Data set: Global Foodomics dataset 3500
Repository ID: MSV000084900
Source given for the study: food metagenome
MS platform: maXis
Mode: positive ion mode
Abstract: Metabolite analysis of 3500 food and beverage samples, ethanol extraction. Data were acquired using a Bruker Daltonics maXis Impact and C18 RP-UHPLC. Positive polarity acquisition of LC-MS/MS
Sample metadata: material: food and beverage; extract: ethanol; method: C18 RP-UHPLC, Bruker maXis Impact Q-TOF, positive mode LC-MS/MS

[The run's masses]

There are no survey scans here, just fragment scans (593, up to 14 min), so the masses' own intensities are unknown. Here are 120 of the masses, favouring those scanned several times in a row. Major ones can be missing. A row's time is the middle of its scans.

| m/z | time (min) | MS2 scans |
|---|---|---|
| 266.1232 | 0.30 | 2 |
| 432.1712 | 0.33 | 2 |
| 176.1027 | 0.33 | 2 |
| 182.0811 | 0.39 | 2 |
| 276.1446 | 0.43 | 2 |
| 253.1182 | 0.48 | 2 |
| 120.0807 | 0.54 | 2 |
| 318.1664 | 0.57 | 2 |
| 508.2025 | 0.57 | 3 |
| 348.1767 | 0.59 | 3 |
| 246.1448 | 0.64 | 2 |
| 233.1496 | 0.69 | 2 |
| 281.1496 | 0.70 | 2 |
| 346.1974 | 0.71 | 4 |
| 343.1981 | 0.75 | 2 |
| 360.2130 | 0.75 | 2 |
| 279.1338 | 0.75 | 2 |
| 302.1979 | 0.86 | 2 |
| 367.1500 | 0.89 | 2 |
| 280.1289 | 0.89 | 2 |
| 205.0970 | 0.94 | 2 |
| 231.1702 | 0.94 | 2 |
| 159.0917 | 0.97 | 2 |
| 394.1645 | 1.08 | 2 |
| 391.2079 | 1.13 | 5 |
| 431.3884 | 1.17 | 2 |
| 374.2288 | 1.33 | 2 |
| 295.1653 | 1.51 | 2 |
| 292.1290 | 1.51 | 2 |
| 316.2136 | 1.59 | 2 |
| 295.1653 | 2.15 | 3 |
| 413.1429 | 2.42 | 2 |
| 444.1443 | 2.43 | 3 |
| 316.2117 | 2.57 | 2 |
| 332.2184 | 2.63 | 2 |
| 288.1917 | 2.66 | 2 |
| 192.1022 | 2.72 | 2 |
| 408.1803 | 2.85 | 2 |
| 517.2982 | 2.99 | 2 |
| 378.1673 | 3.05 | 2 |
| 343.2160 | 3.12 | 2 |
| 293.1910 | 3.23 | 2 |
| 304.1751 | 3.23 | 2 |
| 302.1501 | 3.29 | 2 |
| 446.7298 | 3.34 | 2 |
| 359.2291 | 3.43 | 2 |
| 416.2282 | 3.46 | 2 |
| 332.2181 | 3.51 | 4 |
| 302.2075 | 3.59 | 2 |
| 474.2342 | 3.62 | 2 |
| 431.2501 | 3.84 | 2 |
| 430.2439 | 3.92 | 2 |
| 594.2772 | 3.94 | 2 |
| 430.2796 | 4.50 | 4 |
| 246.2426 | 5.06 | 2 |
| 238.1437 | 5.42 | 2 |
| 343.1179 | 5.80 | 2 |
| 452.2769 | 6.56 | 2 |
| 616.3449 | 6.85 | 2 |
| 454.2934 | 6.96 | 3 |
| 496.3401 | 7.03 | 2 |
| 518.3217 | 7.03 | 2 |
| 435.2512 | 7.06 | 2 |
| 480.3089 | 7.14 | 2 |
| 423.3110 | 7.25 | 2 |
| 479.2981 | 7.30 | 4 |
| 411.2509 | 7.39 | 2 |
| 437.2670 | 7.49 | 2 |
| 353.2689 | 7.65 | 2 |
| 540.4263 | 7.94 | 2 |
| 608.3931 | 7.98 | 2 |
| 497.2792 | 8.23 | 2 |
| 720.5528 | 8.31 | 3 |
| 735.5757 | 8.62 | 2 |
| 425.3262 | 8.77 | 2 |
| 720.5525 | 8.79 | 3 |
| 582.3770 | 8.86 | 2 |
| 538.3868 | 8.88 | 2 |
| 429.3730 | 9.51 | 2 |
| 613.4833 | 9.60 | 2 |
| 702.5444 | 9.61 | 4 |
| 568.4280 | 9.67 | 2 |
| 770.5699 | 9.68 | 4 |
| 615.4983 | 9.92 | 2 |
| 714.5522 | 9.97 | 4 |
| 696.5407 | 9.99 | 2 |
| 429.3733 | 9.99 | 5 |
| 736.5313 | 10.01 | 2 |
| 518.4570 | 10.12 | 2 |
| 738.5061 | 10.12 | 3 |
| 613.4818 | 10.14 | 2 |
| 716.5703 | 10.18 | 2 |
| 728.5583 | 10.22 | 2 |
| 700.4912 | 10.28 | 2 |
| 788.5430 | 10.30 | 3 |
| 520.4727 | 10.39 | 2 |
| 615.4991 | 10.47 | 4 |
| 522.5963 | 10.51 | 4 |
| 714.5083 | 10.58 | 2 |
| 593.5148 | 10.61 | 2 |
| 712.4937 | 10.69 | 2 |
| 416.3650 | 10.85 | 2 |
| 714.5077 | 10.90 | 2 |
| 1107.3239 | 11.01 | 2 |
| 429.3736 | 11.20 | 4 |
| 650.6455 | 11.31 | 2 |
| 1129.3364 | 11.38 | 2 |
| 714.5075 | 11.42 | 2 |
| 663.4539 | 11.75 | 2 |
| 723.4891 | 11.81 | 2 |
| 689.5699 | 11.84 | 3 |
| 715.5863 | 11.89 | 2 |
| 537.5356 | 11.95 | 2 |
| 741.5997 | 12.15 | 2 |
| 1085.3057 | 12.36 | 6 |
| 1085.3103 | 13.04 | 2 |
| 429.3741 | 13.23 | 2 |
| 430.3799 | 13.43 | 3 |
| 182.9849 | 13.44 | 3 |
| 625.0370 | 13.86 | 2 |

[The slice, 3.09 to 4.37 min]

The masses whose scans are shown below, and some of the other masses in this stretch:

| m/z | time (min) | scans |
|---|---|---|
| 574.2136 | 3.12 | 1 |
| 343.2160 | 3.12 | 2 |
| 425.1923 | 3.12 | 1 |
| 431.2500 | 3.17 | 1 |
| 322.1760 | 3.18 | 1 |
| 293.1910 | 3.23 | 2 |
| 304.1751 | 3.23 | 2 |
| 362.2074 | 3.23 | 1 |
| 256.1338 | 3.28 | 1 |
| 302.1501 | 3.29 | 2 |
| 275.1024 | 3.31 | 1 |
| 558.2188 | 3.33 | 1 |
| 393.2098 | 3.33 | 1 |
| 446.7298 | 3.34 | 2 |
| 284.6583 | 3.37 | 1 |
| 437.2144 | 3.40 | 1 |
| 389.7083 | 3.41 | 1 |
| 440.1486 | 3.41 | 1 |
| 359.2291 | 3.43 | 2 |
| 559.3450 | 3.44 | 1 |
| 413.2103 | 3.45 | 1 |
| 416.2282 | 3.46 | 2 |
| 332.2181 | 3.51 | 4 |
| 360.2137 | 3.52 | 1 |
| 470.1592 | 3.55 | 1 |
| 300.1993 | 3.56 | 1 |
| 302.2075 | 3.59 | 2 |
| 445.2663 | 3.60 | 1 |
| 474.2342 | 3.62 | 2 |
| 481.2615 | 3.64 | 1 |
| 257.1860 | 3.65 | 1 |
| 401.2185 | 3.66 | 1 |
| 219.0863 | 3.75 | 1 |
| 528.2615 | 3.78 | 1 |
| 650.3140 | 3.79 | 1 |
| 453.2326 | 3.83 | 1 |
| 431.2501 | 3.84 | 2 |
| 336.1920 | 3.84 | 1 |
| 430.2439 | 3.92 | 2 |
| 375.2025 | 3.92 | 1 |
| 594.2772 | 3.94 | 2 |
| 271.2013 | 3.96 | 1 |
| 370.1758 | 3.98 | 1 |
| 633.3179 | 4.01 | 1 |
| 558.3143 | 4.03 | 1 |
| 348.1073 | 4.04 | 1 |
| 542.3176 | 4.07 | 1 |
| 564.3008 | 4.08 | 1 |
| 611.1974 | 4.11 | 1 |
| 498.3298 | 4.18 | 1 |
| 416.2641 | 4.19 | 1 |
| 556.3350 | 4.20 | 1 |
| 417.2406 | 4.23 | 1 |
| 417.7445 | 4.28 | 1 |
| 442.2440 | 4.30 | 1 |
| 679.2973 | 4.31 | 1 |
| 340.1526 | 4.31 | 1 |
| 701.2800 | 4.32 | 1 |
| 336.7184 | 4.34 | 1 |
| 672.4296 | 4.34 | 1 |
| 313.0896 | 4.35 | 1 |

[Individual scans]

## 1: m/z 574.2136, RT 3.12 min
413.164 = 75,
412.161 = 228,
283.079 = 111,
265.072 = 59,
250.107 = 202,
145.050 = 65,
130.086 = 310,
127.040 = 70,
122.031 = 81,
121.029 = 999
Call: C25H36NO14+; most likely C25H35NO14 as [M+H]+. No structure assigned. Confidence 0.78.
Assigned peaks:
412.161 C19H26NO9+
265.072 C13H13O6+
250.107 C13H16NO4+
145.050 C6H9O4+
130.086 C6H12NO2+
121.029 C7H5O2+

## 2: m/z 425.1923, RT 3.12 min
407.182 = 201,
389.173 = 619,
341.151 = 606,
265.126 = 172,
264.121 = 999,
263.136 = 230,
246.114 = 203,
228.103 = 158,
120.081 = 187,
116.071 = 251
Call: C20H29N2O8+; most likely C20H28N2O8 as [M+H]+. No structure assigned. Confidence 0.96. Likely class: Carboxylic acids and derivatives.
Structure candidates for C20H28N2O8 [M+H]+, most likely first:
O=C(CNC(Cc1ccccc1)C(=O)N1CCCC1C(=O)O)C(O)C(O)C(O)CO (in silico) (0.19)
O=C(O)C1CCCN1C(=O)C(Cc1ccccc1)NCC1(O)OC(CO)C(O)C1O (in silico) (0.04)
something else (0.77)
Assigned peaks:
407.182 C20H27N2O7+
341.151 C19H21N2O4+
228.103 C14H14NO2+
120.081 C8H10N+
116.071 C5H10NO2+

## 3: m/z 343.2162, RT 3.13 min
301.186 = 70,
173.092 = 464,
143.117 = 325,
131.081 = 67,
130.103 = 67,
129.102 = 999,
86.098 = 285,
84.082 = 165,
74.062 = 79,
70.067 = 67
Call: Fragments with one fitting formula: 131.081 C5H11N2O2+, 129.102 C6H13N2O+. No confident formula. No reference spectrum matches.

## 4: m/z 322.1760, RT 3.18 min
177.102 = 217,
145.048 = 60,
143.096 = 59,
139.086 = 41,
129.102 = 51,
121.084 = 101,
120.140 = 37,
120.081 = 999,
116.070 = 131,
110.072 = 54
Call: C16H24N3O4+; most likely C16H23N3O4 as [M+H]+. No structure assigned. Confidence 0.97.
Structure candidates for C16H23N3O4 [M+H]+, most likely first:
Gly-Phe-Val, CC(C)C(NC(=O)C(Cc1ccccc1)NC(=O)CN)C(=O)O (0.10)
something else (0.90)
Assigned peaks:
177.102 C10H13N2O+
129.102 C6H13N2O+
120.081 C8H10N+
116.070 C5H10NO2+
110.072 C5H8N3+

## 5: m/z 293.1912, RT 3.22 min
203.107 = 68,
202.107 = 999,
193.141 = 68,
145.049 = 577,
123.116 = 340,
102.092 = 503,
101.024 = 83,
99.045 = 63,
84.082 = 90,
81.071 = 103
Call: Fragments with one fitting formula: 123.116 C9H15+, 102.092 C5H12NO+, 84.082 C5H10N+. No confident formula. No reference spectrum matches.

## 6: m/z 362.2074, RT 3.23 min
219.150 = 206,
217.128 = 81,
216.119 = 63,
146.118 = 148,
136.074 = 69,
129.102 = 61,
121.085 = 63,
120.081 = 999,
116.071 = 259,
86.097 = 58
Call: Tentatively Phe-Val-Pro, CC(C)C(NC(=O)C(N)Cc1ccccc1)C(=O)N1CCCC1C(=O)O or a related isomer (C19H27N3O4, [M+H]+). Confidence 0.52.
Assigned peaks:
219.150 C13H19N2O+
146.118 C7H16NO2+
129.102 C6H13N2O+
120.081 C8H10N+
116.071 C5H10NO2+
86.097 C5H12N+

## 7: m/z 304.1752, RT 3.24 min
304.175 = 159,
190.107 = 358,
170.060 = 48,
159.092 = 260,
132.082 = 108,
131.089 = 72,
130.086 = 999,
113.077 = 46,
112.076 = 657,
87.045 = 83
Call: Tentative composition C14H26NO6+. Confidence 0.61.
Assigned peaks:
304.175 C14H26NO6+ precursor
190.107 C8H16NO4+
132.082 C9H10N+
130.086 C6H12NO2+
112.076 C6H10NO+
87.045 C4H7O2+

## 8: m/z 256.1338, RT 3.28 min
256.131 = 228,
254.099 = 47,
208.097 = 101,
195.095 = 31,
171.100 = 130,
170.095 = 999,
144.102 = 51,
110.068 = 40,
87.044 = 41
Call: Tentative composition C16H18NO2+.

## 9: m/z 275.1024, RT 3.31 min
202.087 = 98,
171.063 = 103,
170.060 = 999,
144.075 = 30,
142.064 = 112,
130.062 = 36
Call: C14H15N2O4+; most likely C14H14N2O4 as [M+H]+. No structure assigned. Confidence 0.97. Likely class: Harmala alkaloids.
Structure candidates for C14H14N2O4 [M+H]+, most likely first:
COC(=O)C1NC(C(=O)O)Cc2c1[nH]c1ccccc21 (in silico) (0.19)
something else (0.81)
Assigned peaks:
202.087 C12H12NO2+
170.060 C11H8NO+

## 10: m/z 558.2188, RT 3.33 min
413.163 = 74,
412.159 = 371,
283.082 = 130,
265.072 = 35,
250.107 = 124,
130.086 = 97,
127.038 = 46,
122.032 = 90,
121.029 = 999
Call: Ion formula C25H36NO13+; adduct and structure open. Confidence 0.98.
Assigned peaks:
412.159 C19H26NO9+
283.082 C13H15O7+
250.107 C13H16NO4+
130.086 C6H12NO2+
127.038 C6H7O3+
121.029 C7H5O2+

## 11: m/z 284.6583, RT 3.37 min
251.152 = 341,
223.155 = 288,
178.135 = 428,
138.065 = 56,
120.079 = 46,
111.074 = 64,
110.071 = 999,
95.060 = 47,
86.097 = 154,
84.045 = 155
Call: Fragments with one fitting formula: 84.045 C4H6NO+. No confident formula. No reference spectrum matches.

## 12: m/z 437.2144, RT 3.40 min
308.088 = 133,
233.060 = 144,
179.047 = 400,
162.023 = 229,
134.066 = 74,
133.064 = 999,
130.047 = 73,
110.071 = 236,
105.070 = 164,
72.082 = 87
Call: Fragments with one fitting formula: 110.071 C5H8N3+, 105.070 C8H9+. No confident formula. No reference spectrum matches.

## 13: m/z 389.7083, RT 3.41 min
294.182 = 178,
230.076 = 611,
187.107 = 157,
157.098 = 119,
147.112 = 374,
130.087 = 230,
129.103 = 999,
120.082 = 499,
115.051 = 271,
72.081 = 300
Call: Fragments with one fitting formula: 147.112 C6H15N2O2+, 130.087 C6H12NO2+, 129.103 C6H13N2O+, 120.082 C8H10N+, 72.081 C4H10N+. No confident formula. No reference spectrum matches.

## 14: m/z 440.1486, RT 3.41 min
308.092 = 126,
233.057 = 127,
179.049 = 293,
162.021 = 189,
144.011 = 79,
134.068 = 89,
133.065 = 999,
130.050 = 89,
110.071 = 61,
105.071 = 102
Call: C19H26N3O7S+; most likely C19H25N3O7S as [M+H]+. No structure assigned. Confidence 0.98.
Structure candidates for C19H25N3O7S [M+H]+, most likely first:
O=C(O)CNC(=O)C(CS)NC(=O)CCC(NCC=Cc1ccc(O)cc1)C(=O)O (in silico) (0.18)
NC(CCC(=O)NC(CSC(CC=O)c1ccccc1)C(=O)NCC(=O)O)C(=O)O (0.13)
NC(CCC(=O)NC(CSCC=Cc1ccc(O)cc1)C(=O)NCC(=O)O)C(=O)O (0.09)
something else (0.60)
Assigned peaks:
144.011 C5H6NO2S+
133.065 C9H9O+
130.050 C5H8NO3+
110.071 C5H8N3+
105.071 C8H9+

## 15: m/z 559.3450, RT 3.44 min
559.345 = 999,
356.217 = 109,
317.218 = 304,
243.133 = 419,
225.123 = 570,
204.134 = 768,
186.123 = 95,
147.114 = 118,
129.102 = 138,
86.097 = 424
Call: C25H47N6O8+; most likely C25H46N6O8 as [M+H]+. No structure assigned. Confidence 0.80.
Structure candidates for C25H46N6O8 [M+H]+, most likely first:
CCC(C)C(NC(=O)C(CCC(=O)O)NC(=O)C(N)CC(C)C)C(=O)NC(CCCCN)C(=O)NCC(=O)O (in silico) (0.12)
something else (0.88)
Assigned peaks:
559.345 C25H47N6O8+ precursor
356.217 C17H30N3O5+
317.218 C14H29N4O4+
243.133 C11H19N2O4+
225.123 C11H17N2O3+
204.134 C8H18N3O3+
186.123 C8H16N3O2+
147.114 C6H15N2O2+
129.102 C6H13N2O+
86.097 C5H12N+

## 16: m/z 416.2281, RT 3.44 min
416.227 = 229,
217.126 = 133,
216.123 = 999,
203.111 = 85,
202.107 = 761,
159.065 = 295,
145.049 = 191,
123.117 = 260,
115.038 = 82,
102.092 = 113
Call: C20H34NO8+; most likely C20H33NO8 as [M+H]+. No structure assigned. Confidence 0.97.
Structure candidates for C20H33NO8 [M+H]+, most likely first:
COC(=O)CCC(=O)OCCN1C(C)(C)CC(OC(=O)CCC(=O)O)CC1(C)C (in silico) (0.17)
something else (0.83)
Assigned peaks:
416.227 C20H34NO8+ precursor
216.123 C10H18NO4+
202.107 C9H16NO4+
159.065 C7H11O4+
145.049 C6H9O4+
123.117 C9H15+
102.092 C5H12NO+

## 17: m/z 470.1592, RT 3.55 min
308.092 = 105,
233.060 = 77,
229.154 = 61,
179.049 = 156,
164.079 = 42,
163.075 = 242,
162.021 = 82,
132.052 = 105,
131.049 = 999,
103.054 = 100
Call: C20H28N3O8S+; most likely C20H27N3O8S as [M+H]+. No structure assigned. Confidence 0.98.
Structure candidates for C20H27N3O8S [M+H]+, most likely first:
COc1cc(C=CCSCC(NC(=O)CCC(N)C(=O)O)C(=O)NCC(=O)O)ccc1O (0.23)
COc1cc(C=CCNC(CCC(=O)NC(CS)C(=O)NCC(=O)O)C(=O)O)ccc1O (in silico) (0.05)
something else (0.72)
Assigned peaks:
229.154 C11H21N2O3+
163.075 C10H11O2+
131.049 C9H7O+
103.054 C8H7+

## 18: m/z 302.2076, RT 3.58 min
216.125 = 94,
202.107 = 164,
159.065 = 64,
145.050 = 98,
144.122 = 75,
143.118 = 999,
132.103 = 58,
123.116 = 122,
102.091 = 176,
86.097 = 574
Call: C14H28N3O4+; most likely C14H27N3O4 as [M+H]+. No structure assigned. Confidence 0.98.
Assigned peaks:
202.107 C9H16NO4+
159.065 C7H11O4+
145.050 C6H9O4+
143.118 C7H15N2O+
132.103 C6H14NO2+
123.116 C9H15+
102.091 C5H12NO+
86.097 C5H12N+

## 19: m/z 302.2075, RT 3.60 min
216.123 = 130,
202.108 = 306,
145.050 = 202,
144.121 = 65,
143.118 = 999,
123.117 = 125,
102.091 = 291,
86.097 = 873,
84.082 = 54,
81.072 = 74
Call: C14H28N3O4+; most likely C14H27N3O4 as [M+H]+. No structure assigned. Confidence 0.97.
Assigned peaks:
216.123 C10H18NO4+
202.108 C9H16NO4+
145.050 C6H9O4+
143.118 C7H15N2O+
123.117 C9H15+
102.091 C5H12NO+
86.097 C5H12N+
84.082 C5H10N+

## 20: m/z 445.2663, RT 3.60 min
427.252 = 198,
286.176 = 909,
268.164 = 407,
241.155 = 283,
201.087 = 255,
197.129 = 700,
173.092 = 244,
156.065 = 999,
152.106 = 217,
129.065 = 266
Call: Tentative composition C20H37N4O7+. Confidence 0.79.
Assigned peaks:
286.176 C13H24N3O4+
241.155 C12H21N2O3+
201.087 C8H13N2O4+
197.129 C10H17N2O2+
173.092 C7H13N2O3+
156.065 C7H10NO3+
152.106 C9H14NO+
129.065 C5H9N2O2+

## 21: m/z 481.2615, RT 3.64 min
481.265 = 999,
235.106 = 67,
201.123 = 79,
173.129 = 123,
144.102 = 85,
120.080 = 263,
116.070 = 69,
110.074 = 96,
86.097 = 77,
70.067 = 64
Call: Fragments with one fitting formula: 120.080 C8H10N+, 86.097 C5H12N+. No confident formula. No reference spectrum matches.

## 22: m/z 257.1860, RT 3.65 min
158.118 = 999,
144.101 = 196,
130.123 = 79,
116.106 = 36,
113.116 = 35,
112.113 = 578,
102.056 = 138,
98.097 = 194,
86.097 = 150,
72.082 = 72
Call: C13H25N2O3+; most likely C13H24N2O3 as [M+H]+. No structure assigned. Confidence 0.97.
Structure candidates for C13H24N2O3 [M+H]+, most likely first:
CC(C)CC(NC(C)C(=O)N1CCCC1)C(=O)O (0.45)
something else (0.55)
Assigned peaks:
158.118 C8H16NO2+
144.101 C7H14NO2+
130.123 C7H16NO+
112.113 C7H14N+
102.056 C4H8NO2+
98.097 C6H12N+
86.097 C5H12N+

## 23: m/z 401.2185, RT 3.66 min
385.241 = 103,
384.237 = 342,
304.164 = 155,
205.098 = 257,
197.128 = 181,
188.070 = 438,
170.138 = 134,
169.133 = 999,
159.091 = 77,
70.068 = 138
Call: Tentatively CC(C)C(NC(=O)C1CCCN1)C(=O)NC(Cc1c[nH]c2ccccc12)C(=O)O or a related isomer (C21H28N4O4, [M+H]+). Confidence 0.61.
Assigned peaks:
205.098 C11H13N2O2+
197.128 C10H17N2O2+
188.070 C11H10NO2+
169.133 C9H17N2O+

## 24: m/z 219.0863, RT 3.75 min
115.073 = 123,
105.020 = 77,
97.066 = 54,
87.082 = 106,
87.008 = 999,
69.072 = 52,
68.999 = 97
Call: Tentative composition C9H15O6+. Confidence 0.89.
Assigned peaks:
87.008 C3H3O3+

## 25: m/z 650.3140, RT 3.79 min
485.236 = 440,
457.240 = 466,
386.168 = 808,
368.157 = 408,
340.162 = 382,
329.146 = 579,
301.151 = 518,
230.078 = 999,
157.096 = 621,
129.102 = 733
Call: Fragments with one fitting formula: 129.102 C6H13N2O+. No confident formula. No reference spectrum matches.

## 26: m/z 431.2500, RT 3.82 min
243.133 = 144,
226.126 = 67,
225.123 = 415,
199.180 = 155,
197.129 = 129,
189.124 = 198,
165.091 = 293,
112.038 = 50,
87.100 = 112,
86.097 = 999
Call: Tentative composition C19H35N4O7+. Confidence 0.54.
Assigned peaks:
225.123 C11H17N2O3+
199.180 C11H23N2O+
197.129 C10H17N2O2+
189.124 C8H17N2O3+
165.091 C10H13O2+
86.097 C5H12N+

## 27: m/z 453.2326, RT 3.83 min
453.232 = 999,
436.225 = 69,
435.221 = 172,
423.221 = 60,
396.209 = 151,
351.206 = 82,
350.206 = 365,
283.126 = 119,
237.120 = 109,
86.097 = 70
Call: Tentative composition C19H34N4NaO7+. Confidence 0.76.
Assigned peaks:
453.232 C19H34N4NaO7+ precursor
435.221 C19H32N4NaO6+
423.221 C18H32N4NaO6+
396.209 C17H31N3NaO6+
237.120 C7H17N4O5+
86.097 C5H12N+

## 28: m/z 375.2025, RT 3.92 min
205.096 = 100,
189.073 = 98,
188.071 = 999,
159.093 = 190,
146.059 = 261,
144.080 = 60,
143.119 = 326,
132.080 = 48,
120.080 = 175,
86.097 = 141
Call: C19H27N4O4+; most likely C19H26N4O4 as [M+H]+. No structure assigned. Confidence 0.99.
Structure candidates for C19H26N4O4 [M+H]+, most likely first:
CC(C)CC(NC(=O)CN)C(=O)NC(Cc1c[nH]c2ccccc12)C(=O)O (0.07)
CCC(C)C(NC(=O)CN)C(=O)NC(Cc1c[nH]c2ccccc12)C(=O)O (0.04)
something else (0.89)
Assigned peaks:
188.071 C11H10NO2+
146.059 C7H6N4+•
143.119 C7H15N2O+
132.080 C9H10N+
120.080 C8H10N+
86.097 C5H12N+

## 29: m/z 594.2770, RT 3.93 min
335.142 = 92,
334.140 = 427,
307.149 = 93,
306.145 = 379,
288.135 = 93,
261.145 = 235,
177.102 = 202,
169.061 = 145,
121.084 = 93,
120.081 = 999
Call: Tentatively CC(C)CC(NC(=O)C(CCC(=O)O)NC(=O)C(CCC(=O)O)NC(=O)CNC(=O)C(N)Cc1ccccc1)C(=O)O or a related isomer (C27H39N5O10, [M+H]+). Confidence 0.50.
Assigned peaks:
334.140 C16H20N3O5+
306.145 C15H20N3O4+
288.135 C15H18N3O3+
261.145 C11H21N2O5+
177.102 C10H13N2O+
169.061 C7H9N2O3+
120.081 C8H10N+

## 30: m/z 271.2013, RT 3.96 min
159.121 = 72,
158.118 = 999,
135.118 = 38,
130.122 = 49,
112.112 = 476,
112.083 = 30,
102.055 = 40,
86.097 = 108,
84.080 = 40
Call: C14H27N2O3+; most likely C14H26N2O3 as [M+H]+. No structure assigned. Confidence 0.97. Likely class: Carboxylic acids and derivatives.
Structure candidates for C14H26N2O3 [M+H]+, most likely first:
CC(C)CC(NC(C)C(=O)NC1CCCC1)C(=O)O (0.45)
CC(C)CC(NC(C)C(=O)N1CCCCC1)C(=O)O (0.19)
something else (0.36)
Assigned peaks:
158.118 C8H16NO2+
130.122 C7H16NO+
112.112 C7H14N+
102.055 C4H8NO2+
86.097 C5H12N+

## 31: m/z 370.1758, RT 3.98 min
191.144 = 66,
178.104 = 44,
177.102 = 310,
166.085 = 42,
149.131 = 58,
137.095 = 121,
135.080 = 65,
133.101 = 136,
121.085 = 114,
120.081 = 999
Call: [M+H]+ of C20H23N3O4; probably Phe-Gly-Phe, NC(Cc1ccccc1)C(=O)NCC(=O)NC(Cc1ccccc1)C(=O)O or a near isomer. Confidence 0.71.
Assigned peaks:
191.144 C13H19O+
177.102 C10H13N2O+
137.095 C7H11N3+•
135.080 C9H11O+
133.101 C10H13+
120.081 C8H10N+

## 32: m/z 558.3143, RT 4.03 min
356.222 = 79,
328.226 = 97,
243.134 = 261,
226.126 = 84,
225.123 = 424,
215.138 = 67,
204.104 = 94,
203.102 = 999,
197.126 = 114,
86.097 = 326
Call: Fragments with one fitting formula: 86.097 C5H12N+. No confident formula. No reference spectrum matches.

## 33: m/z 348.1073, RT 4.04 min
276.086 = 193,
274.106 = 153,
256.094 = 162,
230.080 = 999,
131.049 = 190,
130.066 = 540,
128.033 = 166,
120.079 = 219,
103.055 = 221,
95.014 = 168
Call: Tentative composition C17H18NO7+. Confidence 0.54.
Assigned peaks:
276.086 C14H14NO5+
274.106 C15H16NO4+
230.080 C13H12NO3+
131.049 C9H7O+
130.066 C9H8N+
95.014 C5H3O2+

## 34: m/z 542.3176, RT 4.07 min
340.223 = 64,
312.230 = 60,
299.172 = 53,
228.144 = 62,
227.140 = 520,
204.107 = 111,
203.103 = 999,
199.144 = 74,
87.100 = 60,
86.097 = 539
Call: C25H44N5O8+; most likely C25H43N5O8 as [M+H]+. No structure assigned. Confidence 0.93.
Assigned peaks:
340.223 C17H30N3O4+
299.172 C13H23N4O4+
227.140 C11H19N2O3+
203.103 C8H15N2O4+
199.144 C10H19N2O2+
86.097 C5H12N+

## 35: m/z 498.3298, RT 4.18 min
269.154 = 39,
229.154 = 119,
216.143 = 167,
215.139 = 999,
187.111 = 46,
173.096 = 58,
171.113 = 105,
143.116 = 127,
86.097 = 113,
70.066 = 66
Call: Ion formula C24H44N5O6+; adduct and structure open. Confidence 0.91.
Assigned peaks:
215.139 C10H19N2O3+
187.111 C13H15O+
173.096 C12H13O+
171.113 C8H15N2O2+
86.097 C5H12N+

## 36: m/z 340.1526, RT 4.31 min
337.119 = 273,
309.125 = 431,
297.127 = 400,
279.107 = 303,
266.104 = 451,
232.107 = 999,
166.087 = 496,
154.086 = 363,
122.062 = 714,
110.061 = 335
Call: Fragments with one fitting formula: 166.087 C9H12NO2+, 154.086 C8H12NO2+. No confident formula. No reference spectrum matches.

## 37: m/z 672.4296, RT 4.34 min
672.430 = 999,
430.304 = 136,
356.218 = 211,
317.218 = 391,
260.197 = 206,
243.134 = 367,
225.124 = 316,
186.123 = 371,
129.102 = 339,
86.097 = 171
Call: Tentative composition C31H58N7O9+. Confidence 0.54.
Structure candidates for C31H57N7O9 [M+H]+, most likely first:
CC(C)CC(N)C(=O)NC(CCC(=O)O)C(=O)NC(CC(C)C)C(=O)NC(CC(C)C)C(=O)NC(CCCCN)C(=O)NCC(=O)O (0.23)
something else (0.77)
Assigned peaks:
672.430 C31H58N7O9+ precursor
317.218 C14H29N4O4+
260.197 C12H26N3O3+
243.134 C11H19N2O4+
225.124 C11H17N2O3+
186.123 C8H16N3O2+
129.102 C6H13N2O+
86.097 C5H12N+

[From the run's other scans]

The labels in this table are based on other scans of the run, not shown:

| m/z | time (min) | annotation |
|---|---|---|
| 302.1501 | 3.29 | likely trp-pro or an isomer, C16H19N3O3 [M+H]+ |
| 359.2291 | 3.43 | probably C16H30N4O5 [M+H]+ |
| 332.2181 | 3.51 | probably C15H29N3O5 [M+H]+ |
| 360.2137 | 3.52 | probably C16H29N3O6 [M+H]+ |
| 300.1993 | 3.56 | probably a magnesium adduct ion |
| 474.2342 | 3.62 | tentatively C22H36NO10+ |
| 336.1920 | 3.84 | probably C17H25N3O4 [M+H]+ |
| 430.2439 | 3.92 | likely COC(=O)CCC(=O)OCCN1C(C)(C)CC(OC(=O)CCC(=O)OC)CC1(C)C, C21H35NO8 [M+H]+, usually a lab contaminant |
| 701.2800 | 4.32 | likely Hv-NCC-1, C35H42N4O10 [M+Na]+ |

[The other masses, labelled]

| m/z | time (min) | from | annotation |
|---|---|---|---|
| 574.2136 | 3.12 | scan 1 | probably C25H35NO14 [M+H]+ |
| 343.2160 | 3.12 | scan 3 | unassigned |
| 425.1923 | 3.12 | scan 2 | probably C20H28N2O8 [M+H]+ |
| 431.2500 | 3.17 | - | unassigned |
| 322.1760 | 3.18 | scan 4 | probably C16H23N3O4 [M+H]+ |
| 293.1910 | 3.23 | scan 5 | unassigned |
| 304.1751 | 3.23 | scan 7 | tentatively C14H26NO6+ |
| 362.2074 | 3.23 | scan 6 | tentatively Phe-Val-Pro or an isomer, C19H27N3O4 [M+H]+ |
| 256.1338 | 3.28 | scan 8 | tentatively C16H18NO2+ |
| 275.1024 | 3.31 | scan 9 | probably C14H14N2O4 [M+H]+ |
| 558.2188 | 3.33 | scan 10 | C25H36NO13+ |
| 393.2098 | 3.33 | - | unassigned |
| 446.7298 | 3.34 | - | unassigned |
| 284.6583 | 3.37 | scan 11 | unassigned |
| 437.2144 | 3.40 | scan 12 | unassigned |
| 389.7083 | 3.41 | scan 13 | unassigned |
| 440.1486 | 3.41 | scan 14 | probably C19H25N3O7S [M+H]+ |
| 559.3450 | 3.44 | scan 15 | probably C25H46N6O8 [M+H]+ |
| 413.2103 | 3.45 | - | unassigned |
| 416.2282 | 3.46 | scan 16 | probably C20H33NO8 [M+H]+ |
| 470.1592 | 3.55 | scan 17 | probably C20H27N3O8S [M+H]+ |
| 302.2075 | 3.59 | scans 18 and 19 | probably C14H27N3O4 [M+H]+ |
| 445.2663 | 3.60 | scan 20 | tentatively C20H37N4O7+ |
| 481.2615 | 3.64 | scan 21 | unassigned |
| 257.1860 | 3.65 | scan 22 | probably C13H24N2O3 [M+H]+ |
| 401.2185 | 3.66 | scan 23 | tentatively CC(C)C(NC(=O)C1CCCN1)C(=O)NC(Cc1c[nH]c2ccccc12)C(=O)O or an isomer, C21H28N4O4 [M+H]+ |
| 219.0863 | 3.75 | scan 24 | tentatively C9H15O6+ |
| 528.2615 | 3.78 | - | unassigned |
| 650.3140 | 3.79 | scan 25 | unassigned |
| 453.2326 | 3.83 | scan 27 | tentatively C19H34N4NaO7+ |
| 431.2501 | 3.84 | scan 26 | tentatively C19H35N4O7+ |
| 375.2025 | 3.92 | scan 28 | probably C19H26N4O4 [M+H]+ |
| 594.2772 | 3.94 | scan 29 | tentatively CC(C)CC(NC(=O)C(CCC(=O)O)NC(=O)C(CCC(=O)O)NC(=O)CNC(=O)C(N)Cc1ccccc1)C(=O)O or an isomer, C27H39N5O10 [M+H]+ |
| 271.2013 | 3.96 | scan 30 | probably C14H26N2O3 [M+H]+ |
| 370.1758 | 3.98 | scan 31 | likely Phe-Gly-Phe or an isomer, C20H23N3O4 [M+H]+ |
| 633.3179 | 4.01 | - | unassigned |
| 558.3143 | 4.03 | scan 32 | unassigned |
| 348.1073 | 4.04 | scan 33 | tentatively C17H18NO7+ |
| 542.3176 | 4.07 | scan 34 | probably C25H43N5O8 [M+H]+ |
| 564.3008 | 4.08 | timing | probably [M+Na]+ of the molecule that gives 542.3176 (C25H43N5O8) |
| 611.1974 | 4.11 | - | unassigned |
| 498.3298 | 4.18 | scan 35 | C24H44N5O6+ |
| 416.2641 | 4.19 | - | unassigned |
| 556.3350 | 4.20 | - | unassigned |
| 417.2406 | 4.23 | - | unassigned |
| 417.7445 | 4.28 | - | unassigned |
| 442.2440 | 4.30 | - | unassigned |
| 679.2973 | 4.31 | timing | probably [M+H]+ of the molecule that gives 701.2800 (likely Hv-NCC-1) |
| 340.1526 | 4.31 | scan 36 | unassigned |
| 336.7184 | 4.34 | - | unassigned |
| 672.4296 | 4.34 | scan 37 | tentatively C31H58N7O9+ |
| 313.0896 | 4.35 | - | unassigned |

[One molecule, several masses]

- At 4.07 min, 2 masses probably come from one molecule, C25H43N5O8: 542.3176 [M+H]+ and 564.3008 [M+Na]+.
- At 4.32 min, 2 masses probably come from one molecule, likely Hv-NCC-1 (C35H42N4O10): 701.2800 [M+Na]+ and 679.2973 [M+H]+.